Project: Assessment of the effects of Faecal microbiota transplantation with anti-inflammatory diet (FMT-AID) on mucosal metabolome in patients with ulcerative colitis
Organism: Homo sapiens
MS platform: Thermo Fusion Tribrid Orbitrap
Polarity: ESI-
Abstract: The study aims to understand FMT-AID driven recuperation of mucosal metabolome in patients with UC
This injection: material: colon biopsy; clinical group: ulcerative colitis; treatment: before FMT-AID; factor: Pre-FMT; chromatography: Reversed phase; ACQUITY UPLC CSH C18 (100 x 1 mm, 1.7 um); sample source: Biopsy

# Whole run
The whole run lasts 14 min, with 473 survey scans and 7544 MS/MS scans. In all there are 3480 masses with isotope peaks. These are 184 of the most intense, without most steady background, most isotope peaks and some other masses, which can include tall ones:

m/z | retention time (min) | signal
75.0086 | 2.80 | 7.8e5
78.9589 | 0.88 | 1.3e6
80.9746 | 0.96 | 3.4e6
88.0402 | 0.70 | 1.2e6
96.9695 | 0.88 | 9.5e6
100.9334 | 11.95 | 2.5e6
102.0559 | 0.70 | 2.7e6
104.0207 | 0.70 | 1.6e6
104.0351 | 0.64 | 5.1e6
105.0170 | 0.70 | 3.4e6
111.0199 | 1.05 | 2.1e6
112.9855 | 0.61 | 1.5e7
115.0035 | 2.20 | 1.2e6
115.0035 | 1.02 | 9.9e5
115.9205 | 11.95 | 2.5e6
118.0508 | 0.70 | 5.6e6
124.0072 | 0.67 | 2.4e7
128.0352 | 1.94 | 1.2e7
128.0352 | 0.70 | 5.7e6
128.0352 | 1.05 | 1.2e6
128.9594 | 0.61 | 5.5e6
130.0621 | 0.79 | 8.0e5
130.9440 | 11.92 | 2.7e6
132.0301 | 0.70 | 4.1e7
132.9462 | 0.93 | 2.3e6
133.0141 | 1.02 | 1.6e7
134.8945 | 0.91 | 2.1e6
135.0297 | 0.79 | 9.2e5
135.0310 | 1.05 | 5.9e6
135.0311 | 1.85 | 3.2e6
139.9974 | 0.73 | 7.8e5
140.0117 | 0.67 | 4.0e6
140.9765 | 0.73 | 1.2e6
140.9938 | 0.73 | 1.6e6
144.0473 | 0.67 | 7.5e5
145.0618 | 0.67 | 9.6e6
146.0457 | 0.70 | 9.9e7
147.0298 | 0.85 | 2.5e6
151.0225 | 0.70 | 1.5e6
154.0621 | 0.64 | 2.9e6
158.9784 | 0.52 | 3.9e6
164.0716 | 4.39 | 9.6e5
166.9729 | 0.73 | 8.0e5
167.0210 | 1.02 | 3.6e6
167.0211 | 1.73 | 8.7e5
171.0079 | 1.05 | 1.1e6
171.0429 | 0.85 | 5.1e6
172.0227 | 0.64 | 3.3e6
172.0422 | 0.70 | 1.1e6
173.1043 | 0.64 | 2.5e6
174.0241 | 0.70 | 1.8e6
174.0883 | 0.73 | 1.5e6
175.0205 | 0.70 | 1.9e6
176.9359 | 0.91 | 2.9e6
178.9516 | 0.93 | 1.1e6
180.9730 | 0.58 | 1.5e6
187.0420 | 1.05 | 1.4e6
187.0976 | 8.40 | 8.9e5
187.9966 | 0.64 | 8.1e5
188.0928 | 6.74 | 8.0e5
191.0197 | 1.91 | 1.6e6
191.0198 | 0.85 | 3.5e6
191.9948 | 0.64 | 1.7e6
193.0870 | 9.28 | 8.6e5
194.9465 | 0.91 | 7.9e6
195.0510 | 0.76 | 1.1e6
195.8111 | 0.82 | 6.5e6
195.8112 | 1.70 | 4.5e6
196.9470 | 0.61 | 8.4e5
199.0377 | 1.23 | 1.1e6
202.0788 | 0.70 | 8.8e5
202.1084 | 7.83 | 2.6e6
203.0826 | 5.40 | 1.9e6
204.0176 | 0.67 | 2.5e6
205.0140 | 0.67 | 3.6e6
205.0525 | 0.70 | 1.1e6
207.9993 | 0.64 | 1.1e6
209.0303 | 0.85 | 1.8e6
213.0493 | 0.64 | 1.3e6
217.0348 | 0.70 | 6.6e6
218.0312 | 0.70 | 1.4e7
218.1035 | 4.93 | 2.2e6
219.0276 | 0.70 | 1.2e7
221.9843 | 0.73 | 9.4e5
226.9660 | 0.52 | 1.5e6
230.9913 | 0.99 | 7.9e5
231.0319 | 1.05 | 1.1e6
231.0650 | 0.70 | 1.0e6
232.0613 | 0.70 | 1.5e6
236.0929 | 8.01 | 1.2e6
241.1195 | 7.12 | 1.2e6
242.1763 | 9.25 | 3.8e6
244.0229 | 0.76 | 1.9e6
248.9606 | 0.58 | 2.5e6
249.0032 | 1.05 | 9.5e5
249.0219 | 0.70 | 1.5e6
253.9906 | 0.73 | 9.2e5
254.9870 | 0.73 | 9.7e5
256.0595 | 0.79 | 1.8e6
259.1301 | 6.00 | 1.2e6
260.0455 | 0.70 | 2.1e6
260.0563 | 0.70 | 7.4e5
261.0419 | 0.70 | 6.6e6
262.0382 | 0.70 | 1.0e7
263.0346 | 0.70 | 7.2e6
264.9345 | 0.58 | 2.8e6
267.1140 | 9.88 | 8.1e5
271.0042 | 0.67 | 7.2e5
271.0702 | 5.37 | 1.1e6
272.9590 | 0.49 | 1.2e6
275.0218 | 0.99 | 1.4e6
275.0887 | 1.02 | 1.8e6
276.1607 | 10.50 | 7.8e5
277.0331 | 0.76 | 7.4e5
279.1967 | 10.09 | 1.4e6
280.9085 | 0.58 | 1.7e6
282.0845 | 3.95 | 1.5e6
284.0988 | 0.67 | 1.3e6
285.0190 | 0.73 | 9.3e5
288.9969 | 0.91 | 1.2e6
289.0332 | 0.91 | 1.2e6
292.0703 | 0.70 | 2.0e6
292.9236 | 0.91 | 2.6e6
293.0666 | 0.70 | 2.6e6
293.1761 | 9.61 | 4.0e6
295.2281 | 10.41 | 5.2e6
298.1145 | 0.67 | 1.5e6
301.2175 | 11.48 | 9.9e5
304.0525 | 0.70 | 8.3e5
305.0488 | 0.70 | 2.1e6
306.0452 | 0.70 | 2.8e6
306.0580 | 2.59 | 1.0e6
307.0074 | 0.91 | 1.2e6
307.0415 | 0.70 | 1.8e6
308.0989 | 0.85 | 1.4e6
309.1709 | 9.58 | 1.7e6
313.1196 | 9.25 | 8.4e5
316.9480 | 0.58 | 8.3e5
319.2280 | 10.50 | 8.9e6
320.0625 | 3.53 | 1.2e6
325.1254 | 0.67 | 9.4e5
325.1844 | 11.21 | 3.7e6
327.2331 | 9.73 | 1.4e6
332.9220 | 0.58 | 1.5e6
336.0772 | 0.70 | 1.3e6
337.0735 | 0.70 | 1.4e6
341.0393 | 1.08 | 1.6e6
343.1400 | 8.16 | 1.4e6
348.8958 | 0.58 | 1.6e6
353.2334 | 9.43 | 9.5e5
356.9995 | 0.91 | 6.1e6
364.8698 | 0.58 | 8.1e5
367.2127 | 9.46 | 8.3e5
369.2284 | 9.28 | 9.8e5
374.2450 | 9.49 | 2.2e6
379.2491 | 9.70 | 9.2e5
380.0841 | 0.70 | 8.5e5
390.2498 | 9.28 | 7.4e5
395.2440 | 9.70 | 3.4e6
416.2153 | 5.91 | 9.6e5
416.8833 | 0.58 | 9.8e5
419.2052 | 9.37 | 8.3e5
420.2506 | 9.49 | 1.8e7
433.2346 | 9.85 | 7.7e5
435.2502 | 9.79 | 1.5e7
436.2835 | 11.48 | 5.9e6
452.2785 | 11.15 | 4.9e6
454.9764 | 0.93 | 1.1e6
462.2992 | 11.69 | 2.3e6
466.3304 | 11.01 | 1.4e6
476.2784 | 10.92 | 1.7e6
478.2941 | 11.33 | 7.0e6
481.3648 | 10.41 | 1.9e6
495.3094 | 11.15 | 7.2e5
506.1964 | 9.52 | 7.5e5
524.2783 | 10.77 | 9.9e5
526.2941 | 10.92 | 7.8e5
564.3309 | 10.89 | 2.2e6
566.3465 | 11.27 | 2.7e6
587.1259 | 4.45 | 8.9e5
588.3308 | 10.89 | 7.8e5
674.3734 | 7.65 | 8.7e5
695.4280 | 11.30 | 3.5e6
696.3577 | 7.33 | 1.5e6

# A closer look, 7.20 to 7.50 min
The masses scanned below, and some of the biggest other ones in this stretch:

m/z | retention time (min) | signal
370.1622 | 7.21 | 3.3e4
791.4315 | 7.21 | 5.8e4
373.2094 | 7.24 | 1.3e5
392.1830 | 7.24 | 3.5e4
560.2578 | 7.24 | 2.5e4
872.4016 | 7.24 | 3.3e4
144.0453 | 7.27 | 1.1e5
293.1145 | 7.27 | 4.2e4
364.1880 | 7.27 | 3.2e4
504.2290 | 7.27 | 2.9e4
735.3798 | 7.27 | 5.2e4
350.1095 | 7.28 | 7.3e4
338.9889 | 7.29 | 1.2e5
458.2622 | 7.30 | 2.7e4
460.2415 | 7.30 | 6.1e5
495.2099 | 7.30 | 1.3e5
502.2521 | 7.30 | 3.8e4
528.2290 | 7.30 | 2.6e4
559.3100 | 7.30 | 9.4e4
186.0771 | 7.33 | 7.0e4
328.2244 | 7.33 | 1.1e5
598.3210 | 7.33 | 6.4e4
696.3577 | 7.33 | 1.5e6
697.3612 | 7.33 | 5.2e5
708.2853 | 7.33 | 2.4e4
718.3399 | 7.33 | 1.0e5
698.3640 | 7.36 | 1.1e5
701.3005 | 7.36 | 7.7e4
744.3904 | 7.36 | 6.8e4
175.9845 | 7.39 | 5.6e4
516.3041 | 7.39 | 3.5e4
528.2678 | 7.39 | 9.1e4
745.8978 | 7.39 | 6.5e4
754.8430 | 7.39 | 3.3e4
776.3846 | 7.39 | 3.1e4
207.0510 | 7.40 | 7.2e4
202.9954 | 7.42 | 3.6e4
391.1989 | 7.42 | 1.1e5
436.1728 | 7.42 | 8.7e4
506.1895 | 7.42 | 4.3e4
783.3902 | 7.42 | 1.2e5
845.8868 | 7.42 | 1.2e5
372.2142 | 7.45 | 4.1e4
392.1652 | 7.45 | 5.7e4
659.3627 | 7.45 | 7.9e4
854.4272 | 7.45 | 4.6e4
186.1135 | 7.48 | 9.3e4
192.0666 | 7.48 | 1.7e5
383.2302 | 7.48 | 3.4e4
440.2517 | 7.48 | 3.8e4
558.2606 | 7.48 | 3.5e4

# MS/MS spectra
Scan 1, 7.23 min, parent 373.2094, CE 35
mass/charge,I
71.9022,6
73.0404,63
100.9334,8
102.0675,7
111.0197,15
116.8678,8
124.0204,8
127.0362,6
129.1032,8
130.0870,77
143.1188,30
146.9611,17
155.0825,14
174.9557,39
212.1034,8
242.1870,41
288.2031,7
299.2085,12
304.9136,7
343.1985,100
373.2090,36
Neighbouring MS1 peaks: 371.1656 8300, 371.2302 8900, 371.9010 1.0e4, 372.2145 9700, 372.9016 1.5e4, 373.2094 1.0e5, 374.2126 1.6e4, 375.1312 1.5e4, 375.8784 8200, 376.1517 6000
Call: C16H29N4O6-; most likely C16H30N4O6 as [M-H]-. No structure assigned. (p = 0.98).
Peaks:
  73.0404 = C2H5N2O-
  102.0675 = C3H8N3O-
  111.0197 = C4H3N2O2-
  129.1032 = C6H13N2O-
  130.0870 = C6H12NO2-
  143.1188 = C7H15N2O-
  155.0825 = C7H11N2O2-
  212.1034 = C9H14N3O3-
  242.1870 = C12H24N3O2-
  299.2085 = C14H27N4O3- loss of C2H2O3
  343.1985 = C15H27N4O5- loss of CH2O
  373.2090 = C16H29N4O6- precursor

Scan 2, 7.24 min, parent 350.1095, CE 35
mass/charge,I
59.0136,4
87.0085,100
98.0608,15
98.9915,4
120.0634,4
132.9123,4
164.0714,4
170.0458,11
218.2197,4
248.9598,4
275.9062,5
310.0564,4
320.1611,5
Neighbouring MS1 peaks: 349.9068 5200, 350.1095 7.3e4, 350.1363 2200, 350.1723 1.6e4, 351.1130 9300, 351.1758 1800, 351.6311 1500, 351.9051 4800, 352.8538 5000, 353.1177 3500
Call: C13H20NO10-; most likely C13H21NO10 as [M-H]-. No structure assigned. (p = 0.91).
Peaks:
  87.0085 = C3H3O3-
  98.0608 = C5H8NO-
  170.0458 = C7H8NO4-
Structure candidates for C13H21NO10 [M-H]-, most likely first:
  N-Acetyl-9-O-acetylneuraminic acid, CC(=O)NC1C(O)CC(O)(C(=O)O)OC1C(O)C(O)COC(C)=O (0.49)
  7-O-Acetyl-N-acetylneuraminic acid, CC(=O)NC1C(O)CC(O)(C(=O)O)OC1C(OC(C)=O)C(O)CO (0.14)
  CC(=O)NC1C(O)CC(O)(C(=O)O)OC1C(O)C(CO)OC(C)=O (0.05)
  CC(=O)NC1C(OC(C)=O)CC(O)(C(=O)O)OC1C(O)C(O)CO (0.04)
  something else (0.28)

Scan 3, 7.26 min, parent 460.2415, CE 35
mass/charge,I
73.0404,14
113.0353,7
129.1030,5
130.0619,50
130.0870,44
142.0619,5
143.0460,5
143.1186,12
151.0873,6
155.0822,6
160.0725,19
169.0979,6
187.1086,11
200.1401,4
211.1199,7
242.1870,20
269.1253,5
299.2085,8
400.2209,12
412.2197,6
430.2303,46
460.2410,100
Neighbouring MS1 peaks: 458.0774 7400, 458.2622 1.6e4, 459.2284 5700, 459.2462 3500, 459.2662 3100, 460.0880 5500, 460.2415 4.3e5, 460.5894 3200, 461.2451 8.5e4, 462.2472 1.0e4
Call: The ion is C19H34N5O8-. (p = 0.99).
Peaks:
  73.0404 = C2H5N2O-
  113.0353 = C4H5N2O2-
  129.1030 = C6H13N2O-
  130.0619 = C4H8N3O2-
  130.0870 = C6H12NO2-
  142.0619 = C5H8N3O2-
  143.0460 = C5H7N2O3-
  143.1186 = C7H15N2O-
  151.0873 = C8H11N2O-
  155.0822 = C7H11N2O2-
  160.0725 = C5H10N3O3-
  169.0979 = C8H13N2O2-
  187.1086 = C8H15N2O3-
  200.1401 = C9H18N3O2-
  211.1199 = C9H15N4O2-
  242.1870 = C12H24N3O2-
  269.1253 = C11H17N4O4-
  299.2085 = C14H27N4O3-
  412.2197 = C18H30N5O6- loss of CH4O2
  430.2303 = C18H32N5O7- loss of CH2O
  460.2410 = C19H34N5O8- precursor

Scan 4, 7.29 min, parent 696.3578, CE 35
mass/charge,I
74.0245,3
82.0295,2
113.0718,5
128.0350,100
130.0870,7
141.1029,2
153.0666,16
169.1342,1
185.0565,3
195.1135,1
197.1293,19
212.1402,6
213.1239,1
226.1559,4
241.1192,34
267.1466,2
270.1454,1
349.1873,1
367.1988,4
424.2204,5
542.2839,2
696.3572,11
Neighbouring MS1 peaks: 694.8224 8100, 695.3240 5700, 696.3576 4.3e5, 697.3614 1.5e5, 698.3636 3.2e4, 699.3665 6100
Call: C31H50N7O11-; most likely C31H51N7O11 as [M-H]-. No structure assigned. (p = 0.95). Class: Polypeptides.
Peaks:
  113.0718 = C5H9N2O-
  128.0350 = C5H6NO3-
  130.0870 = C6H12NO2-
  153.0666 = C7H9N2O2-
  197.1293 = C10H17N2O2-
  212.1402 = C10H18N3O2-
  241.1192 = C11H17N2O4-
  696.3572 = C31H50N7O11- precursor

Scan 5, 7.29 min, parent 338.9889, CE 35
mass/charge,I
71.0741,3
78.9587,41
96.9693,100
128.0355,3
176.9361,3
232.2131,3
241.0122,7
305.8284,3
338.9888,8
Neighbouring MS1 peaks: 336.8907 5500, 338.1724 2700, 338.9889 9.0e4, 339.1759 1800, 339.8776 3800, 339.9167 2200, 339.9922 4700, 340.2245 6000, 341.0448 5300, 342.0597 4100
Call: C6H13O12P2-; most likely C6H14O12P2 as [M-H]-. No structure assigned. (p = 0.99).
Peaks:
  78.9587 = O3P-
  96.9693 = H2O4P-
  241.0122 = C6H10O8P- loss of H3PO4
  338.9888 = C6H13O12P2- precursor

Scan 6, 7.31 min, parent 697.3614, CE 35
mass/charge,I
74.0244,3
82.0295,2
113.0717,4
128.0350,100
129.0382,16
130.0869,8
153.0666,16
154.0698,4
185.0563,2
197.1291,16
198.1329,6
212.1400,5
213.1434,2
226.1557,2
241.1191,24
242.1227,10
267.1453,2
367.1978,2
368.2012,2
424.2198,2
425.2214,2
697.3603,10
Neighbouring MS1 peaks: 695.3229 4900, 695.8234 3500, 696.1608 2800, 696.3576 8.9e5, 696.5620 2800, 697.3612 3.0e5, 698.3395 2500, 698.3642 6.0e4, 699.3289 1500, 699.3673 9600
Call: C31H50N7O11-; most likely C31H51N7O11 as [M-H]-. No structure assigned. What was isolated is the M+1 isotope of that ion. (p = 0.88)

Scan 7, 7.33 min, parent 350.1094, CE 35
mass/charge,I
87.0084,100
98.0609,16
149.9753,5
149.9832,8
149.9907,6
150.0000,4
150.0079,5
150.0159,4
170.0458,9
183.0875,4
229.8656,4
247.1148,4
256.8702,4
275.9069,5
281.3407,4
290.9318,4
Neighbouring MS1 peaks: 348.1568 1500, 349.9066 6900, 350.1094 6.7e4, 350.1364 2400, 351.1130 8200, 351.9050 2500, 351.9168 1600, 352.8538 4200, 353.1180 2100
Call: C13H20NO10-; most likely C13H21NO10 as [M-H]-. No structure assigned. (p = 0.94). Class: Organooxygen compounds.
Peaks:
  87.0084 = C3H3O3-
  98.0609 = C5H8NO-
  170.0458 = C7H8NO4-
Structure candidates for C13H21NO10 [M-H]-, most likely first:
  N-Acetyl-9-O-acetylneuraminic acid, CC(=O)NC1C(O)CC(O)(C(=O)O)OC1C(O)C(O)COC(C)=O (0.49)
  7-O-Acetyl-N-acetylneuraminic acid, CC(=O)NC1C(O)CC(O)(C(=O)O)OC1C(OC(C)=O)C(O)CO (0.14)
  CC(=O)NC1C(O)CC(O)(C(=O)O)OC1C(O)C(CO)OC(C)=O (0.05)
  CC(=O)NC1C(OC(C)=O)CC(O)(C(=O)O)OC1C(O)C(O)CO (0.04)
  something else (0.28)

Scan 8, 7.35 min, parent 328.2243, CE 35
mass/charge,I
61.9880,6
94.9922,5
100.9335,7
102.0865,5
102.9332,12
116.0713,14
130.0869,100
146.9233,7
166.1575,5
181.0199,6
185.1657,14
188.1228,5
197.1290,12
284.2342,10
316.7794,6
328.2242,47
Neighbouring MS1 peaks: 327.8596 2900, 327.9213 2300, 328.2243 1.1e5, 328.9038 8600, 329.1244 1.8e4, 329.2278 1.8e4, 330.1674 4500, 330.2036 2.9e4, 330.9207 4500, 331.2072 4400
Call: C16H30N3O4-; most likely C16H31N3O4 as [M-H]-. No structure assigned. (p = 0.95).
Peaks:
  116.0713 = C5H10NO2-
  130.0869 = C6H12NO2-
  185.1657 = C10H21N2O-
  197.1290 = C10H17N2O2-
  284.2342 = C15H30N3O2- loss of CO2
  328.2242 = C16H30N3O4- precursor
Structure candidates for C16H31N3O4 [M-H]-, most likely first:
  Val-Val-Ile, CCC(C)C(NC(=O)C(NC(=O)C(N)C(C)C)C(C)C)C(=O)O (0.10)
  Val-Val-Leu, CC(C)CC(NC(=O)C(NC(=O)C(N)C(C)C)C(C)C)C(=O)O (0.09)
  something else (0.81)

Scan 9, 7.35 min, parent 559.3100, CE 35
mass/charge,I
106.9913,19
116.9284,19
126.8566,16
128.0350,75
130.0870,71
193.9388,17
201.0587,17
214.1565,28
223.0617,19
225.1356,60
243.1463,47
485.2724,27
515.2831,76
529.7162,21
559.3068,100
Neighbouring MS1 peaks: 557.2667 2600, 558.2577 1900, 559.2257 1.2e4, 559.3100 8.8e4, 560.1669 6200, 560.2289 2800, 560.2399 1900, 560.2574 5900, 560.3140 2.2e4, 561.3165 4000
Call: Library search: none. Formula: undetermined.

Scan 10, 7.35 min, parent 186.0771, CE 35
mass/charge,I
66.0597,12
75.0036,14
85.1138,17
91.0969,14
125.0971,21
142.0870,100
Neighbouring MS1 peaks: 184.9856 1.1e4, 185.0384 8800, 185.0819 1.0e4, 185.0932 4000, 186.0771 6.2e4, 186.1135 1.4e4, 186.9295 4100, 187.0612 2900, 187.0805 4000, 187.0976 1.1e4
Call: C8H12NO4-; most likely C8H13NO4 as [M-H]-. No structure assigned. (p = 0.85).
Peaks:
  142.0870 = C7H12NO2- loss of CO2

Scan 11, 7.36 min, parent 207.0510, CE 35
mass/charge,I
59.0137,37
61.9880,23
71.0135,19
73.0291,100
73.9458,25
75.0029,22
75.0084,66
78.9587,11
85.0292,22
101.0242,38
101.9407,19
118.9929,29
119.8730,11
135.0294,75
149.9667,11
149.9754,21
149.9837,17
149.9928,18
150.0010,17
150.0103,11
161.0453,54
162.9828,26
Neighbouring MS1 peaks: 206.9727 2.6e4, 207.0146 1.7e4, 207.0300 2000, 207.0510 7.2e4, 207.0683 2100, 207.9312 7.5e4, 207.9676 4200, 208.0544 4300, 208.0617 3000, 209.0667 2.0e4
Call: The ion is C7H11O7-. (p = 0.99).
Peaks:
  59.0137 = C2H3O2-
  71.0135 = C3H3O2-
  73.0291 = C3H5O2-
  75.0084 = C2H3O3-
  85.0292 = C4H5O2-
  101.0242 = C4H5O3-
  135.0294 = C4H7O5- loss of C3H4O2
  161.0453 = C6H9O5- loss of CH2O2

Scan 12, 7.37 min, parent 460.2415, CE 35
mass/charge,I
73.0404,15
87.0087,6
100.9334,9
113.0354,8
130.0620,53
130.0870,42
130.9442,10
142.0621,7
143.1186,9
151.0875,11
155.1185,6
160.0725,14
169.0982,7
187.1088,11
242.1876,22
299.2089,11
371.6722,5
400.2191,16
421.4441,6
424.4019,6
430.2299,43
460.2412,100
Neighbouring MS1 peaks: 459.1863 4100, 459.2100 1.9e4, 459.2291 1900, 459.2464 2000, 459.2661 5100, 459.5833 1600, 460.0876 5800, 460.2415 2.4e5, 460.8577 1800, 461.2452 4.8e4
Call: The ion is C19H34N5O8-. (p = 0.99). Class: Polypeptides.
Peaks:
  73.0404 = C2H5N2O-
  87.0087 = C3H3O3-
  113.0354 = C4H5N2O2-
  130.0620 = C4H8N3O2-
  130.0870 = C6H12NO2-
  142.0621 = C5H8N3O2-
  143.1186 = C7H15N2O-
  151.0875 = C8H11N2O-
  155.1185 = C8H15N2O-
  160.0725 = C5H10N3O3-
  169.0982 = C8H13N2O2-
  187.1088 = C8H15N2O3-
  242.1876 = C12H24N3O2-
  299.2089 = C14H27N4O3-
  400.2191 = C17H30N5O6- loss of C2H4O2
  430.2299 = C18H32N5O7- loss of CH2O
  460.2412 = C19H34N5O8- precursor

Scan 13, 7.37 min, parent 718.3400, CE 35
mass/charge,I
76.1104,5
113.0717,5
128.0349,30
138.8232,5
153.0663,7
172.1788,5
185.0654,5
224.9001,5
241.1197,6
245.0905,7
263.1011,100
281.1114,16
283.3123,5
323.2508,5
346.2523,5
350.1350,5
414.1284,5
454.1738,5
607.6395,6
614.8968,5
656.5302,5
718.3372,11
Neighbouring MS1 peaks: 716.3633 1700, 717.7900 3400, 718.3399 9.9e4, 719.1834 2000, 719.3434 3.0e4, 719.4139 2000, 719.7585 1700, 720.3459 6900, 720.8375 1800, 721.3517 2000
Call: Appears at about the same time as scan 4, and together they fit one molecule, C31H51N7O11, as [M-H]- there and [M+Na-2H]- here. So this ion is probably C31H49N7NaO11-.
Peaks:
  113.0717 = C5H9N2O-
  128.0349 = C5H6NO3-
  153.0663 = C7H9N2O2-
  245.0905 = C11H14N2NaO3-
  281.1114 = C11H18N2NaO5-
  346.2523 = C25H32N-
  350.1350 = C16H20N3O6-
  718.3372 = C31H49N7NaO11- precursor

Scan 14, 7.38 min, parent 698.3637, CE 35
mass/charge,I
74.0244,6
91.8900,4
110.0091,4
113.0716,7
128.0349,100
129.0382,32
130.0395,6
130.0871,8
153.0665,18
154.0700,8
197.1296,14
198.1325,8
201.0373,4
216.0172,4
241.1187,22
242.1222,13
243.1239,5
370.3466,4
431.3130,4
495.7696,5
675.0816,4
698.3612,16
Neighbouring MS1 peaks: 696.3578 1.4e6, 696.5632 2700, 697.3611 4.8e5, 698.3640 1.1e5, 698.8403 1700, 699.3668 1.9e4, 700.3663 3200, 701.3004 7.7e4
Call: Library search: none. Formula: undetermined.

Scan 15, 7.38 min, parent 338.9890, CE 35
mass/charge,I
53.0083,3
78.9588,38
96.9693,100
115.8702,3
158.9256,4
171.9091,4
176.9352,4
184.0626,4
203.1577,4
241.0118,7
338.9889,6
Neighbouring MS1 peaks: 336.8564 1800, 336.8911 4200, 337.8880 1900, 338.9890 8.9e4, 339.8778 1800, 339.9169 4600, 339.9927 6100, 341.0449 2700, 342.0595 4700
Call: C6H13O12P2-; most likely C6H14O12P2 as [M-H]-. No structure assigned. (p = 0.99).
Peaks:
  78.9588 = O3P-
  96.9693 = H2O4P-
  241.0118 = C6H10O8P- loss of H3PO4
  338.9889 = C6H13O12P2- precursor

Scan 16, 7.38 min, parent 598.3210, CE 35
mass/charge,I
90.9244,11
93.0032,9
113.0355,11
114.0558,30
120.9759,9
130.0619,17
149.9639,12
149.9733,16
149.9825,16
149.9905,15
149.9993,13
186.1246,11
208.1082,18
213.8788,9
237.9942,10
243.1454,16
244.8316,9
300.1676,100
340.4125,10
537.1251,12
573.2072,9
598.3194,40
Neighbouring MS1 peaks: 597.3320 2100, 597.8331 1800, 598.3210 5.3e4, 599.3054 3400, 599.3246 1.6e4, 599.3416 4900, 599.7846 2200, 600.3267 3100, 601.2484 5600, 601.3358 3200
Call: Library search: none. Formula: undetermined.

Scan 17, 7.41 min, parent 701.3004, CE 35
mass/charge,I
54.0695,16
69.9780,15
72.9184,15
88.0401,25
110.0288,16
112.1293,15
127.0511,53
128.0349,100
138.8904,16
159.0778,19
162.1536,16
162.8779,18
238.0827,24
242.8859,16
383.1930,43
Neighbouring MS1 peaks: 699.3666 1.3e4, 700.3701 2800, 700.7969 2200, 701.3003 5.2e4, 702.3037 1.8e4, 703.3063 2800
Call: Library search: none. Formula: undetermined.

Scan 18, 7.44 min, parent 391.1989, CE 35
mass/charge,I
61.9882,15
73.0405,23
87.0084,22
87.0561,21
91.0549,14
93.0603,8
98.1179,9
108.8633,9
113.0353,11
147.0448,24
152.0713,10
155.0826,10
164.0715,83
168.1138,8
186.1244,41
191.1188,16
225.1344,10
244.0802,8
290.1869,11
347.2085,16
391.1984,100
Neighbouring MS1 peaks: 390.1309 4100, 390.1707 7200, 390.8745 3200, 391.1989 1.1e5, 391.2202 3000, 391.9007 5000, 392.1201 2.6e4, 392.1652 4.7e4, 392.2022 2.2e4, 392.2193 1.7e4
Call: The ion is C19H27N4O5-. (p = 1.00).
Peaks:
  73.0405 = C2H5N2O-
  87.0084 = C3H3O3-
  87.0561 = C3H7N2O-
  91.0549 = C7H7-
  113.0353 = C4H5N2O2-
  147.0448 = C9H7O2-
  152.0713 = C8H10NO2-
  155.0826 = C7H11N2O2-
  164.0715 = C9H10NO2-
  168.1138 = C8H14N3O-
  186.1244 = C8H16N3O2-
  191.1188 = C11H15N2O-
  225.1344 = C10H17N4O2-
  290.1869 = C16H24N3O2-
  347.2085 = C18H27N4O3- loss of CO2
  391.1984 = C19H27N4O5- precursor

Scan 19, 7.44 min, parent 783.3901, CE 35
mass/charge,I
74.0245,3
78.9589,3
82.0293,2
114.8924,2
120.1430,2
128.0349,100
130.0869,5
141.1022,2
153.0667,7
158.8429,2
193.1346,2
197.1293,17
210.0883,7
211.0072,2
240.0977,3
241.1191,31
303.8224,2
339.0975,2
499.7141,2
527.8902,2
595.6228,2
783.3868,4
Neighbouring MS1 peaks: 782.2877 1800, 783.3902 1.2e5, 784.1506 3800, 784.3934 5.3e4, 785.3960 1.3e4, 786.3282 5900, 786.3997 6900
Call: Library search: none. Formula: undetermined.

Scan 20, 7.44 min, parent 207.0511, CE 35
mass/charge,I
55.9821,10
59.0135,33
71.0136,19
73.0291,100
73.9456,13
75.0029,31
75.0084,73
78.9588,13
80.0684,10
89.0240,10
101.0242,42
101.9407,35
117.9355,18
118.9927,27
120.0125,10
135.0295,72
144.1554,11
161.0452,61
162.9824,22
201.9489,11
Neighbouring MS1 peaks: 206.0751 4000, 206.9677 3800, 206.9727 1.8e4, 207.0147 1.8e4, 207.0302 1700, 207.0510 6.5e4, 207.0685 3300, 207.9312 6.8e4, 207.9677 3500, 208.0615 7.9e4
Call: The ion is C7H11O7-. (p = 0.99).
Peaks:
  59.0135 = C2H3O2-
  71.0136 = C3H3O2-
  73.0291 = C3H5O2-
  75.0084 = C2H3O3-
  89.0240 = C3H5O3-
  101.0242 = C4H5O3-
  135.0295 = C4H7O5- loss of C3H4O2
  161.0452 = C6H9O5- loss of CH2O2

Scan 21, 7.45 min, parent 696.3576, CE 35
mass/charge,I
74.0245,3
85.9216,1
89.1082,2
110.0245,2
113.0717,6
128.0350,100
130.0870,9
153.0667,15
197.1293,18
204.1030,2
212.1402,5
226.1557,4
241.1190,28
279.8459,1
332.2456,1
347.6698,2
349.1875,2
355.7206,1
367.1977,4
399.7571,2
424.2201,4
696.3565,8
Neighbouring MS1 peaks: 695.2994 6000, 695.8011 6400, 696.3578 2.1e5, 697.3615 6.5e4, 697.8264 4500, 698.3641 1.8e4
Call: C31H50N7O11-; most likely C31H51N7O11 as [M-H]-. No structure assigned. (p = 0.95). Class: Polypeptides.
Peaks:
  113.0717 = C5H9N2O-
  128.0350 = C5H6NO3-
  130.0870 = C6H12NO2-
  153.0667 = C7H9N2O2-
  197.1293 = C10H17N2O2-
  212.1402 = C10H18N3O2-
  226.1557 = C11H20N3O2-
  241.1190 = C11H17N2O4-
  367.1977 = C17H27N4O5-
  696.3565 = C31H50N7O11- precursor

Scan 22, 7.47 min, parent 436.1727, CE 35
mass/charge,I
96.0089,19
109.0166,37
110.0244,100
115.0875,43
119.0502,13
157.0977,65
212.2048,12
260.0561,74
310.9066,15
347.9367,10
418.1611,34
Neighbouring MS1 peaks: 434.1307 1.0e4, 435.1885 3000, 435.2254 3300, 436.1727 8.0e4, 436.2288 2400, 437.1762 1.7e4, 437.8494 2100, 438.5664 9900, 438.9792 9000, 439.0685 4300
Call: C20H26N3O8-; most likely C20H27N3O8 as [M-H]-. No structure assigned. (p = 0.99).
Peaks:
  96.0089 = C4H2NO2-
  109.0166 = C5H3NO2-•
  110.0244 = C5H4NO2-
  115.0875 = C5H11N2O-
  119.0502 = C8H7O-
  157.0977 = C7H13N2O2-
  260.0561 = C13H10NO5-
  418.1611 = C20H24N3O7- loss of H2O
Structure candidates for C20H27N3O8 [M-H]-, most likely first:
  CC(=O)NC(C(=O)NC(CC(=O)O)C(=O)NC(Cc1ccc(O)cc1)C(=O)O)C(C)C (in silico) (0.22)
  something else (0.78)

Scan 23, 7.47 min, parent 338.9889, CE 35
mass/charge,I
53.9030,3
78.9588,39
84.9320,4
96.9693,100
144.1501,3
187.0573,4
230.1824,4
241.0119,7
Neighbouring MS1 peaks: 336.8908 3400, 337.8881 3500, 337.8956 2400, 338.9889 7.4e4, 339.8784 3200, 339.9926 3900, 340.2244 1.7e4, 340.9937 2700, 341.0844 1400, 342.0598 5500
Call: C6H13O12P2-; most likely C6H14O12P2 as [M-H]-. No structure assigned. (p = 0.98).
Peaks:
  78.9588 = O3P-
  96.9693 = H2O4P-
  241.0119 = C6H10O8P- loss of H3PO4

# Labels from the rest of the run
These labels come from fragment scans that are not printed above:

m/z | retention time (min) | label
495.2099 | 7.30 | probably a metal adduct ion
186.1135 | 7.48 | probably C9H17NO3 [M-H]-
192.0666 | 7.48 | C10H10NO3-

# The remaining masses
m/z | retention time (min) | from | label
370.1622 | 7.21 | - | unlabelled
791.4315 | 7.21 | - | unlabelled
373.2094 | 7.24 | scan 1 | probably C16H30N4O6 [M-H]-
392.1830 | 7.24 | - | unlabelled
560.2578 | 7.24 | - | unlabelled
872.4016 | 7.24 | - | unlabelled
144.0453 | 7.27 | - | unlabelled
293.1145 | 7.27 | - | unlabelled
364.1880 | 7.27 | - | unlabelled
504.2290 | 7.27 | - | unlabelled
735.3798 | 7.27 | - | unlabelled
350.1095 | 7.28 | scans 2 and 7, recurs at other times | probably C13H21NO10 [M-H]- (perhaps background, or a peak's tail)
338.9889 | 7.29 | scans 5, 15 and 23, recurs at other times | probably C6H14O12P2 [M-H]- (perhaps background, or a peak's tail)
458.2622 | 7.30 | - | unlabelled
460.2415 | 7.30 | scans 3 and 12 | C19H34N5O8-
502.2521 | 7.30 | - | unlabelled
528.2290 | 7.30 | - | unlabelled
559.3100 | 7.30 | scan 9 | unlabelled
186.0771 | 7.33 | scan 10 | probably C8H13NO4 [M-H]-
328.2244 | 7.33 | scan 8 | probably C16H31N3O4 [M-H]-
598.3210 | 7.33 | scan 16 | unlabelled
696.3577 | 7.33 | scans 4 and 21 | probably C31H51N7O11 [M-H]-
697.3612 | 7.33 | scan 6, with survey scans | probably an isotope peak of 696.3577
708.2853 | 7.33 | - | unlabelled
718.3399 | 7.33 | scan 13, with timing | probably [M+Na-2H]- of the molecule that gives 696.3577 (C31H51N7O11)
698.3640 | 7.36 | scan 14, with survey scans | probably an isotope peak of 696.3577
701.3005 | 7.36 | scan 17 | unlabelled
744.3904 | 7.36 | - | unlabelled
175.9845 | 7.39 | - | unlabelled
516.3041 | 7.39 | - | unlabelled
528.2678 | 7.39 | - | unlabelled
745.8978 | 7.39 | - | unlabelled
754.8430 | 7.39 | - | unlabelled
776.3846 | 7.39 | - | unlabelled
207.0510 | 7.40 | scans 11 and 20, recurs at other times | C7H11O7- (perhaps background, or a peak's tail)
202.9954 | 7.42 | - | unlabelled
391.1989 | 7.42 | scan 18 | C19H27N4O5-
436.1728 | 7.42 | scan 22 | probably C20H27N3O8 [M-H]-
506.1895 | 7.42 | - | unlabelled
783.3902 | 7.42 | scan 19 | unlabelled
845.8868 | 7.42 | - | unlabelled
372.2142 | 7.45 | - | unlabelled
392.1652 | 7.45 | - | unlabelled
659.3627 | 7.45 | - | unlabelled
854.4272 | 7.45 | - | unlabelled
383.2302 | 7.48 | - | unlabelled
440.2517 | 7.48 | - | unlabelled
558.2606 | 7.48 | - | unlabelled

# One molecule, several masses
- At 7.33 min, 2 masses probably come from one molecule, C31H51N7O11: 696.3577 [M-H]- and 718.3399 [M+Na-2H]-.